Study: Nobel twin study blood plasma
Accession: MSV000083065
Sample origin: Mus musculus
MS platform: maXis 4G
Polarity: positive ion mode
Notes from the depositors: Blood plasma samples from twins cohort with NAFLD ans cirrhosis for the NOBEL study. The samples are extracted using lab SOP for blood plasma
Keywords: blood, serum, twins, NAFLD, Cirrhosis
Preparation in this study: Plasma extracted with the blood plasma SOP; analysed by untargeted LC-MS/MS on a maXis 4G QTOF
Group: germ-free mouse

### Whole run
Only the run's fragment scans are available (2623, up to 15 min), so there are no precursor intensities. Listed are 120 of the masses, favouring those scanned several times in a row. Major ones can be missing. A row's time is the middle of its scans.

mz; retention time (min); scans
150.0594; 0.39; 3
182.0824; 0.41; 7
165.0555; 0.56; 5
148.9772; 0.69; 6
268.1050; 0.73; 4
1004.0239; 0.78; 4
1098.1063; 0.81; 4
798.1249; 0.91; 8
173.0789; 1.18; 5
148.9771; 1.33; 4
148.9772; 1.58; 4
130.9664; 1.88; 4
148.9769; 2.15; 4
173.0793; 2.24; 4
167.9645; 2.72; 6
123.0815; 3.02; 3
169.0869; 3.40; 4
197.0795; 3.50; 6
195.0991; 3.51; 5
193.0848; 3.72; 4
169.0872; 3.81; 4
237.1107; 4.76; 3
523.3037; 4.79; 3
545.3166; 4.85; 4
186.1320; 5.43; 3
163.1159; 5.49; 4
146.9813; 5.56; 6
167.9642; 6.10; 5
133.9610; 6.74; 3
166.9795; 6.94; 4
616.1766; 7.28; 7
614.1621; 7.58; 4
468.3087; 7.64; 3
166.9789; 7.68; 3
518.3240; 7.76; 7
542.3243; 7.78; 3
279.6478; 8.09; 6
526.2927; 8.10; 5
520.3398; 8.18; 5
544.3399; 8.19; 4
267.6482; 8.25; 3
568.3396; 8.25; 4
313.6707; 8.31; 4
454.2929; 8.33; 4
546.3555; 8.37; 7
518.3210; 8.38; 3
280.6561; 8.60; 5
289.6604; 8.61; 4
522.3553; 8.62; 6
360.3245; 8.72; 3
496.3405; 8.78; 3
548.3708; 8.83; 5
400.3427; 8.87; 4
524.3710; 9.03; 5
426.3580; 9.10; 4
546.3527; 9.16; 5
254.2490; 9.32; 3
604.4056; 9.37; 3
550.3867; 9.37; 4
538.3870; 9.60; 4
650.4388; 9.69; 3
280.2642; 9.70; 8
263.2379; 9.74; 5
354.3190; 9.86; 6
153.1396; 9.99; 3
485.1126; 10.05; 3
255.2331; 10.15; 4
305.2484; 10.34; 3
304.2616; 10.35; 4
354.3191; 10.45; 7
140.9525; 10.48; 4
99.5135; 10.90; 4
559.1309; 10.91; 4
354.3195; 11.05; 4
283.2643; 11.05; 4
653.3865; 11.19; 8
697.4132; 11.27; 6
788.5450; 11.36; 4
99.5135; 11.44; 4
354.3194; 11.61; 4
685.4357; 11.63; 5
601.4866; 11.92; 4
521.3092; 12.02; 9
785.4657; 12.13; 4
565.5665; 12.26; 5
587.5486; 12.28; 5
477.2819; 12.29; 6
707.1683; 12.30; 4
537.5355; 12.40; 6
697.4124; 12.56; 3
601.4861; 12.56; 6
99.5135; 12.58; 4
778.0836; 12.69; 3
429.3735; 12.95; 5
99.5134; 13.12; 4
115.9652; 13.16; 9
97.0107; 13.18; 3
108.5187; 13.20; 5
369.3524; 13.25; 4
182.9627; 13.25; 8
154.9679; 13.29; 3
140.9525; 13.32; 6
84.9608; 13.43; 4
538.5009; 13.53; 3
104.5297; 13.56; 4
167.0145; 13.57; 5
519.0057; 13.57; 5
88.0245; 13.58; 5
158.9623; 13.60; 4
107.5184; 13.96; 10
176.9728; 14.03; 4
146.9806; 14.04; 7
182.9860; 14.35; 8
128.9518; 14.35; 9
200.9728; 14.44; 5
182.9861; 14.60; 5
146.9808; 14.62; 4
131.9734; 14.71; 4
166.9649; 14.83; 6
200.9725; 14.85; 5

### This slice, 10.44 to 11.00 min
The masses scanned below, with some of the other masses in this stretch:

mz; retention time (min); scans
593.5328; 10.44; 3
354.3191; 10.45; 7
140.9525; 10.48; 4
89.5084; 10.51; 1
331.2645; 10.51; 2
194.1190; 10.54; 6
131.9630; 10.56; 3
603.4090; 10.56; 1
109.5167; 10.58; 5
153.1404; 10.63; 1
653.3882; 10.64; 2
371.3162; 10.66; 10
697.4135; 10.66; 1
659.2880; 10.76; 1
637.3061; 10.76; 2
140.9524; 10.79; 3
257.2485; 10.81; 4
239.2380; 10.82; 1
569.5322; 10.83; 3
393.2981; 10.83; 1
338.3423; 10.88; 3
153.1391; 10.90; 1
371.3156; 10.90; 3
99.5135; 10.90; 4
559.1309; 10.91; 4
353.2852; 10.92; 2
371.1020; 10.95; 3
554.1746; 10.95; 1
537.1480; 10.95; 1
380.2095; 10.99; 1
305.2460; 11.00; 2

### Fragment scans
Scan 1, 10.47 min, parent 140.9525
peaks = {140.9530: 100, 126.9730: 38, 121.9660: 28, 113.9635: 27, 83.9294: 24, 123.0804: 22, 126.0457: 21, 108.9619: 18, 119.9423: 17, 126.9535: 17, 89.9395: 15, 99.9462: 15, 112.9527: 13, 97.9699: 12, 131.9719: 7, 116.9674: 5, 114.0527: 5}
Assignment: Likely inorganic or metal-containing ion. (p = 0.65)

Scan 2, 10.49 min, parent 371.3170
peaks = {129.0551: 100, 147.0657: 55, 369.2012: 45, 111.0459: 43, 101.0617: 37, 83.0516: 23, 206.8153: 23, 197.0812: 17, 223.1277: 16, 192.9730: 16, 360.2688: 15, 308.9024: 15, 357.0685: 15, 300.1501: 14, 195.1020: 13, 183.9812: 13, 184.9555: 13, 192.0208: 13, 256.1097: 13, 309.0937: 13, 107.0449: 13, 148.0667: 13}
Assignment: Composition C22H43O4+; not identified further. This scan alone may not settle the call. Much of the strong signal is not assigned to this ion.

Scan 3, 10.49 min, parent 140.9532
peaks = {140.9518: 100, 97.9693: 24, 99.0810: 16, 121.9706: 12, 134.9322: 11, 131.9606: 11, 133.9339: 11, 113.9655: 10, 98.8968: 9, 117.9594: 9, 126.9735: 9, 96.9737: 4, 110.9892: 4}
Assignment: Likely inorganic or metal-containing ion. (p = 0.65)

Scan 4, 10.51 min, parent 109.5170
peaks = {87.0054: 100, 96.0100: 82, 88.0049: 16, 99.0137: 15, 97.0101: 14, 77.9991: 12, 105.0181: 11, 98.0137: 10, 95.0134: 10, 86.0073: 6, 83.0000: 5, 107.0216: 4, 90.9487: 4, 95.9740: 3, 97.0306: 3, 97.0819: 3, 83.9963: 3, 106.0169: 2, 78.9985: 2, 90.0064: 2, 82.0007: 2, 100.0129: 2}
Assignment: No confident match or formula.

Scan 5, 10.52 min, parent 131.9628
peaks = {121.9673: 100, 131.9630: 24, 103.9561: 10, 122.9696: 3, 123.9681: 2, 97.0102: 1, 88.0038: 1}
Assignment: Likely inorganic or metal-containing ion. (p = 0.80)

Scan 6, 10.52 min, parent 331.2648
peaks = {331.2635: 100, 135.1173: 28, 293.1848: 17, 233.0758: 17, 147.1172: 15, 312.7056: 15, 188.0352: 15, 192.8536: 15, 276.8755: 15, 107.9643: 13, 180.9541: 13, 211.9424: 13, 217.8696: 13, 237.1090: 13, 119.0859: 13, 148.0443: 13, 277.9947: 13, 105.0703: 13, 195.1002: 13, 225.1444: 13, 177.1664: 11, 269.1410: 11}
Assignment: Composition C22H35O2+; not identified further. This scan alone may not settle the call. Much of the strong signal is not assigned to this ion.

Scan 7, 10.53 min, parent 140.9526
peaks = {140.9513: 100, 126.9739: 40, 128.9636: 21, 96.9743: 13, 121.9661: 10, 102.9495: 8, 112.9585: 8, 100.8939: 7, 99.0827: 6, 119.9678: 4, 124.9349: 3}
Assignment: Likely inorganic or metal-containing ion. (p = 0.65)

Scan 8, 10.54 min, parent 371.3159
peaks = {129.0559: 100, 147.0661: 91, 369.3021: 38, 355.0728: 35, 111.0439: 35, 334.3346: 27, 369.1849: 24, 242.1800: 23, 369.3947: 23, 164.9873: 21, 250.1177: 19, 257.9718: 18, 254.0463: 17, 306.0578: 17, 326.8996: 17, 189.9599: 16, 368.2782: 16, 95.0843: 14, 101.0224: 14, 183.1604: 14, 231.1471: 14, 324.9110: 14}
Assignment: Composition C22H43O4+; not identified further. This scan alone may not settle the call. Much of the strong signal is not assigned to this ion.

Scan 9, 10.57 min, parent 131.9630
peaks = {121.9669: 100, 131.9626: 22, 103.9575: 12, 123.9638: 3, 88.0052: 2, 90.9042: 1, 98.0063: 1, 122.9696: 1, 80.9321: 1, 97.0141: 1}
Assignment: Likely inorganic or metal-containing ion. (p = 0.80)

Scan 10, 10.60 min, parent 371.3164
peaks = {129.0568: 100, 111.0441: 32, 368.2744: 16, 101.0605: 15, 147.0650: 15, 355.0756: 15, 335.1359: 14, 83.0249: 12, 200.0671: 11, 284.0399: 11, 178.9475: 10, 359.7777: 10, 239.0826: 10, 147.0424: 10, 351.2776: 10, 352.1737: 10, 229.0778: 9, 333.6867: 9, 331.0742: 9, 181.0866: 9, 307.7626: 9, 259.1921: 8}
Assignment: Best ion formula, uncertain: C22H43O4+. Much of the strong signal is not assigned to this ion.

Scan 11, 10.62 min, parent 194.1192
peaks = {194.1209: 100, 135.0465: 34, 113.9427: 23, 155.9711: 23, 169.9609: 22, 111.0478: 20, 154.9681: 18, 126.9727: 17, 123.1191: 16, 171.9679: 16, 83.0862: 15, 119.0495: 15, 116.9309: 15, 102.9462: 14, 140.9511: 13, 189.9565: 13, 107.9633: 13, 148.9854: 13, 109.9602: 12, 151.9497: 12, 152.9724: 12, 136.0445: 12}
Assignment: Losses from the precursor: C3H9N to 135.0465.

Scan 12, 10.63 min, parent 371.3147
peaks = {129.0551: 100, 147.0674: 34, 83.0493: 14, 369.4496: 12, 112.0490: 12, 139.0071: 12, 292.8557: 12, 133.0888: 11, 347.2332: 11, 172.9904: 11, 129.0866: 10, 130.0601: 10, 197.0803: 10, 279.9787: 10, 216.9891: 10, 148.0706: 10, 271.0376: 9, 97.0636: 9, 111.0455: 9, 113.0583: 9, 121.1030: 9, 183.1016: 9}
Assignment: Best ion formula, uncertain: C22H43O4+.

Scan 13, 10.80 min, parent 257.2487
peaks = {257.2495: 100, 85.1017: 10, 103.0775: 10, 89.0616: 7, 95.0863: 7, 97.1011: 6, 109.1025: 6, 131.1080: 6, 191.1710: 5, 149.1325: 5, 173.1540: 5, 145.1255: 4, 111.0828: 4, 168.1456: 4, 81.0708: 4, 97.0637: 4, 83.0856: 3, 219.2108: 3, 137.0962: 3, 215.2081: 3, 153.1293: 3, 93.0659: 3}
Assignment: Unknown.

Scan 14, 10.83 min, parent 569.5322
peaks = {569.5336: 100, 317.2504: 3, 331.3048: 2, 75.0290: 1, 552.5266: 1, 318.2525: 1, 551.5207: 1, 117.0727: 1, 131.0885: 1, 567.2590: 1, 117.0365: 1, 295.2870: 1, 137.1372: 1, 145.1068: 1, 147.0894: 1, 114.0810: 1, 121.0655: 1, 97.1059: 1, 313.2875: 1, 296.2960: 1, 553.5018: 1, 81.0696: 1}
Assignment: Losses from the precursor: H2O to 551.5207.

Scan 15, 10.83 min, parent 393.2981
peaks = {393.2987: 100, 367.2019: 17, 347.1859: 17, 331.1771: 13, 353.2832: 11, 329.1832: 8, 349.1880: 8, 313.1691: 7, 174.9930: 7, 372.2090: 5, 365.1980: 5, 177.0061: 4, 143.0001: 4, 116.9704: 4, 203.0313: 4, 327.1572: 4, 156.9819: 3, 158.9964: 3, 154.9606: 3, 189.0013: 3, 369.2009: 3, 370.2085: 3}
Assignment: Best ion formula, uncertain: C22H42NaO4+. This ion alone may not settle the call.

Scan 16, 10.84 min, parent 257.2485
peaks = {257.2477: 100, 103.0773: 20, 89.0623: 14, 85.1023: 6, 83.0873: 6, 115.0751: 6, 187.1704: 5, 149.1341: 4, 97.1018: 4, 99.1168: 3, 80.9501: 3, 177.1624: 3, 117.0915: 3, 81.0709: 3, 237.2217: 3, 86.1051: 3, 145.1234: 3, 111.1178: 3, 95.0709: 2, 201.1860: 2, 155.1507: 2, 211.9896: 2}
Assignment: Composition C16H33O2+; not identified further.

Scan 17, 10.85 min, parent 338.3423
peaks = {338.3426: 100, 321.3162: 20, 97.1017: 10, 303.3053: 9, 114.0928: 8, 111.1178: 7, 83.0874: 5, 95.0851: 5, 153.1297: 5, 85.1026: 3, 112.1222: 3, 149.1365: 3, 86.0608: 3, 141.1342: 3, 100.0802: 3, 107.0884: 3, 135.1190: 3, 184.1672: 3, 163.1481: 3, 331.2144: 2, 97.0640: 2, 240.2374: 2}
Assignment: Likely the lipid FA 22:1 amide (C22H43NO, [M+H]+). (p = 0.75).
Peak formulas, by exact mass: 86.0608: C4H8NO+; 95.0851: C7H11+; 97.0640: C6H9O+; 97.1017: C7H13+; 111.1178: C8H15+; 163.1481: C12H19+; 303.3053: C22H39+ (loss of H2O + NH3); 321.3162: C22H41O+ (loss of NH3); 338.3426: precursor

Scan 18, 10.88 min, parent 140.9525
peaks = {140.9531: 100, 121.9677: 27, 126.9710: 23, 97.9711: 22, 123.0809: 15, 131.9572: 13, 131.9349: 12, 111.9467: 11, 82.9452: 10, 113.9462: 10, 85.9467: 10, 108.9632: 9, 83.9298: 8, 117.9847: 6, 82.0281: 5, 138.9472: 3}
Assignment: Likely inorganic or metal-containing ion. (p = 0.65)

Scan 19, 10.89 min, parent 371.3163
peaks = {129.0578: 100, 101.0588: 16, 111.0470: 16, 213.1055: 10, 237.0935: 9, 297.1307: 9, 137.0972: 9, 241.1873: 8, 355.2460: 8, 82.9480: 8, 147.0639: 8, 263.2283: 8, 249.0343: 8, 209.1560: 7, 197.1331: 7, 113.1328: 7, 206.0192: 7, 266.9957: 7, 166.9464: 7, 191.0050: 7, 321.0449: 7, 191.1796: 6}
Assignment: Best ion formula, uncertain: C22H43O4+. Much of the strong signal is not assigned to this ion.

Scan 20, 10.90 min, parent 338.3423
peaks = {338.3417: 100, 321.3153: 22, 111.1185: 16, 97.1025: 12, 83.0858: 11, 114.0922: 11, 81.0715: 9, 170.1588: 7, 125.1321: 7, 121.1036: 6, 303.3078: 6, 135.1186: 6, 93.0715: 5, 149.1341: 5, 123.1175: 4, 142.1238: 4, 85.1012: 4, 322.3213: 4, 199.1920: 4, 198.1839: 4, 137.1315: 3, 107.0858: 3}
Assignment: Composition C22H44NO+; not identified further. This scan alone may not settle the call.

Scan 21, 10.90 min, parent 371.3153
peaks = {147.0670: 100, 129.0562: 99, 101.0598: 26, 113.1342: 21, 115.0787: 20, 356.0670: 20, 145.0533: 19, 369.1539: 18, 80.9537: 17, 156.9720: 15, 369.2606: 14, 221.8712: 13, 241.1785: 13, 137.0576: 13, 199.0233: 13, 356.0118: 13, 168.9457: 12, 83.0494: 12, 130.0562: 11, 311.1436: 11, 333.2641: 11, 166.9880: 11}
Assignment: Composition C22H43O4+; not identified further. Much of the strong signal is not assigned to this ion.

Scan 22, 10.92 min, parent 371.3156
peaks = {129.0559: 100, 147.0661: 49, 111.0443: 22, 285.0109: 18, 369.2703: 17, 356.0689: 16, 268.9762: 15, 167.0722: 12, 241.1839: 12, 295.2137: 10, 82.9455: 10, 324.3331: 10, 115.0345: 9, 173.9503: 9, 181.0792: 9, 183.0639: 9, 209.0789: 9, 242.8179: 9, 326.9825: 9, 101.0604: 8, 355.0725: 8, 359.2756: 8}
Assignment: Composition C22H43O4+; not identified further.

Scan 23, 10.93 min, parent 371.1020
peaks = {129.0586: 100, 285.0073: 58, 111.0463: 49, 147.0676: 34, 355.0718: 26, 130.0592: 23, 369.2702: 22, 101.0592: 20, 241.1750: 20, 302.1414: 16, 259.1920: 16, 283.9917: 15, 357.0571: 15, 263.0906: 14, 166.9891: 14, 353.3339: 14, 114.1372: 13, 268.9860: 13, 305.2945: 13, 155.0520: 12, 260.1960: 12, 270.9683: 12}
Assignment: Likely siloxane background ion. This scan alone may not settle the call. (p = 0.93)

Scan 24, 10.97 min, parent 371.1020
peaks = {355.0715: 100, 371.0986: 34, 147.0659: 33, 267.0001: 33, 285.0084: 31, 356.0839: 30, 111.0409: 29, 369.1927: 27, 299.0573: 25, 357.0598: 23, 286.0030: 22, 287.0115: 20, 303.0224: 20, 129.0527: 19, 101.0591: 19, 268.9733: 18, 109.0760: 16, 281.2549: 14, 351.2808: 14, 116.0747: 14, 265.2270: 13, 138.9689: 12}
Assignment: Likely siloxane background ion. This scan alone may not settle the call. (p = 0.93)

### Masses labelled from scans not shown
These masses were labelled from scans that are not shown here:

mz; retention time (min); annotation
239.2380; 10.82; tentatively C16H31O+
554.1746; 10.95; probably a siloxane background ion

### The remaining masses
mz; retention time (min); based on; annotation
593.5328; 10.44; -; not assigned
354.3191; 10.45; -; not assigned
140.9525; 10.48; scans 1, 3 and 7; probably an inorganic or metal-containing ion
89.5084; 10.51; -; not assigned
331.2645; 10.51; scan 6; probably C22H35O2+ (the spectrum may be mixed)
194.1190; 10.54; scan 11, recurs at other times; not assigned (perhaps background, or a peak's tail)
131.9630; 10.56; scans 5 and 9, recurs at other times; probably an inorganic or metal-containing ion (perhaps background, or a peak's tail)
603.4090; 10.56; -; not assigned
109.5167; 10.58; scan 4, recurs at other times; not assigned (perhaps background, or a peak's tail)
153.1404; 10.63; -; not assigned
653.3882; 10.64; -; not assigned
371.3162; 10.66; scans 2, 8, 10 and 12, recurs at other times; probably C22H43O4+ (the spectrum may be mixed) (perhaps background, or a peak's tail)
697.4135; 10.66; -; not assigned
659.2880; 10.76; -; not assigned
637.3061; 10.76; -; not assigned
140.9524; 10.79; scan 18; probably an inorganic or metal-containing ion
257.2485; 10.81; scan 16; probably C16H33O2+
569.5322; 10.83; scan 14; not assigned
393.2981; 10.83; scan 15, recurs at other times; tentatively C22H42NaO4+ (perhaps background, or a peak's tail)
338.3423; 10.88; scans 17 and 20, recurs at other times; likely FA 22:1 amide, C22H43NO [M+H]+, usually a lab contaminant (perhaps background, or a peak's tail)
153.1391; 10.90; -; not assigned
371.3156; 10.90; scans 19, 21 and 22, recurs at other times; tentatively C22H43O4+ (the spectrum may be mixed) (perhaps background, or a peak's tail)
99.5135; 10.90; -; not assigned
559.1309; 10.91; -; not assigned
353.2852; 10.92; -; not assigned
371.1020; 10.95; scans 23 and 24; probably a siloxane background ion
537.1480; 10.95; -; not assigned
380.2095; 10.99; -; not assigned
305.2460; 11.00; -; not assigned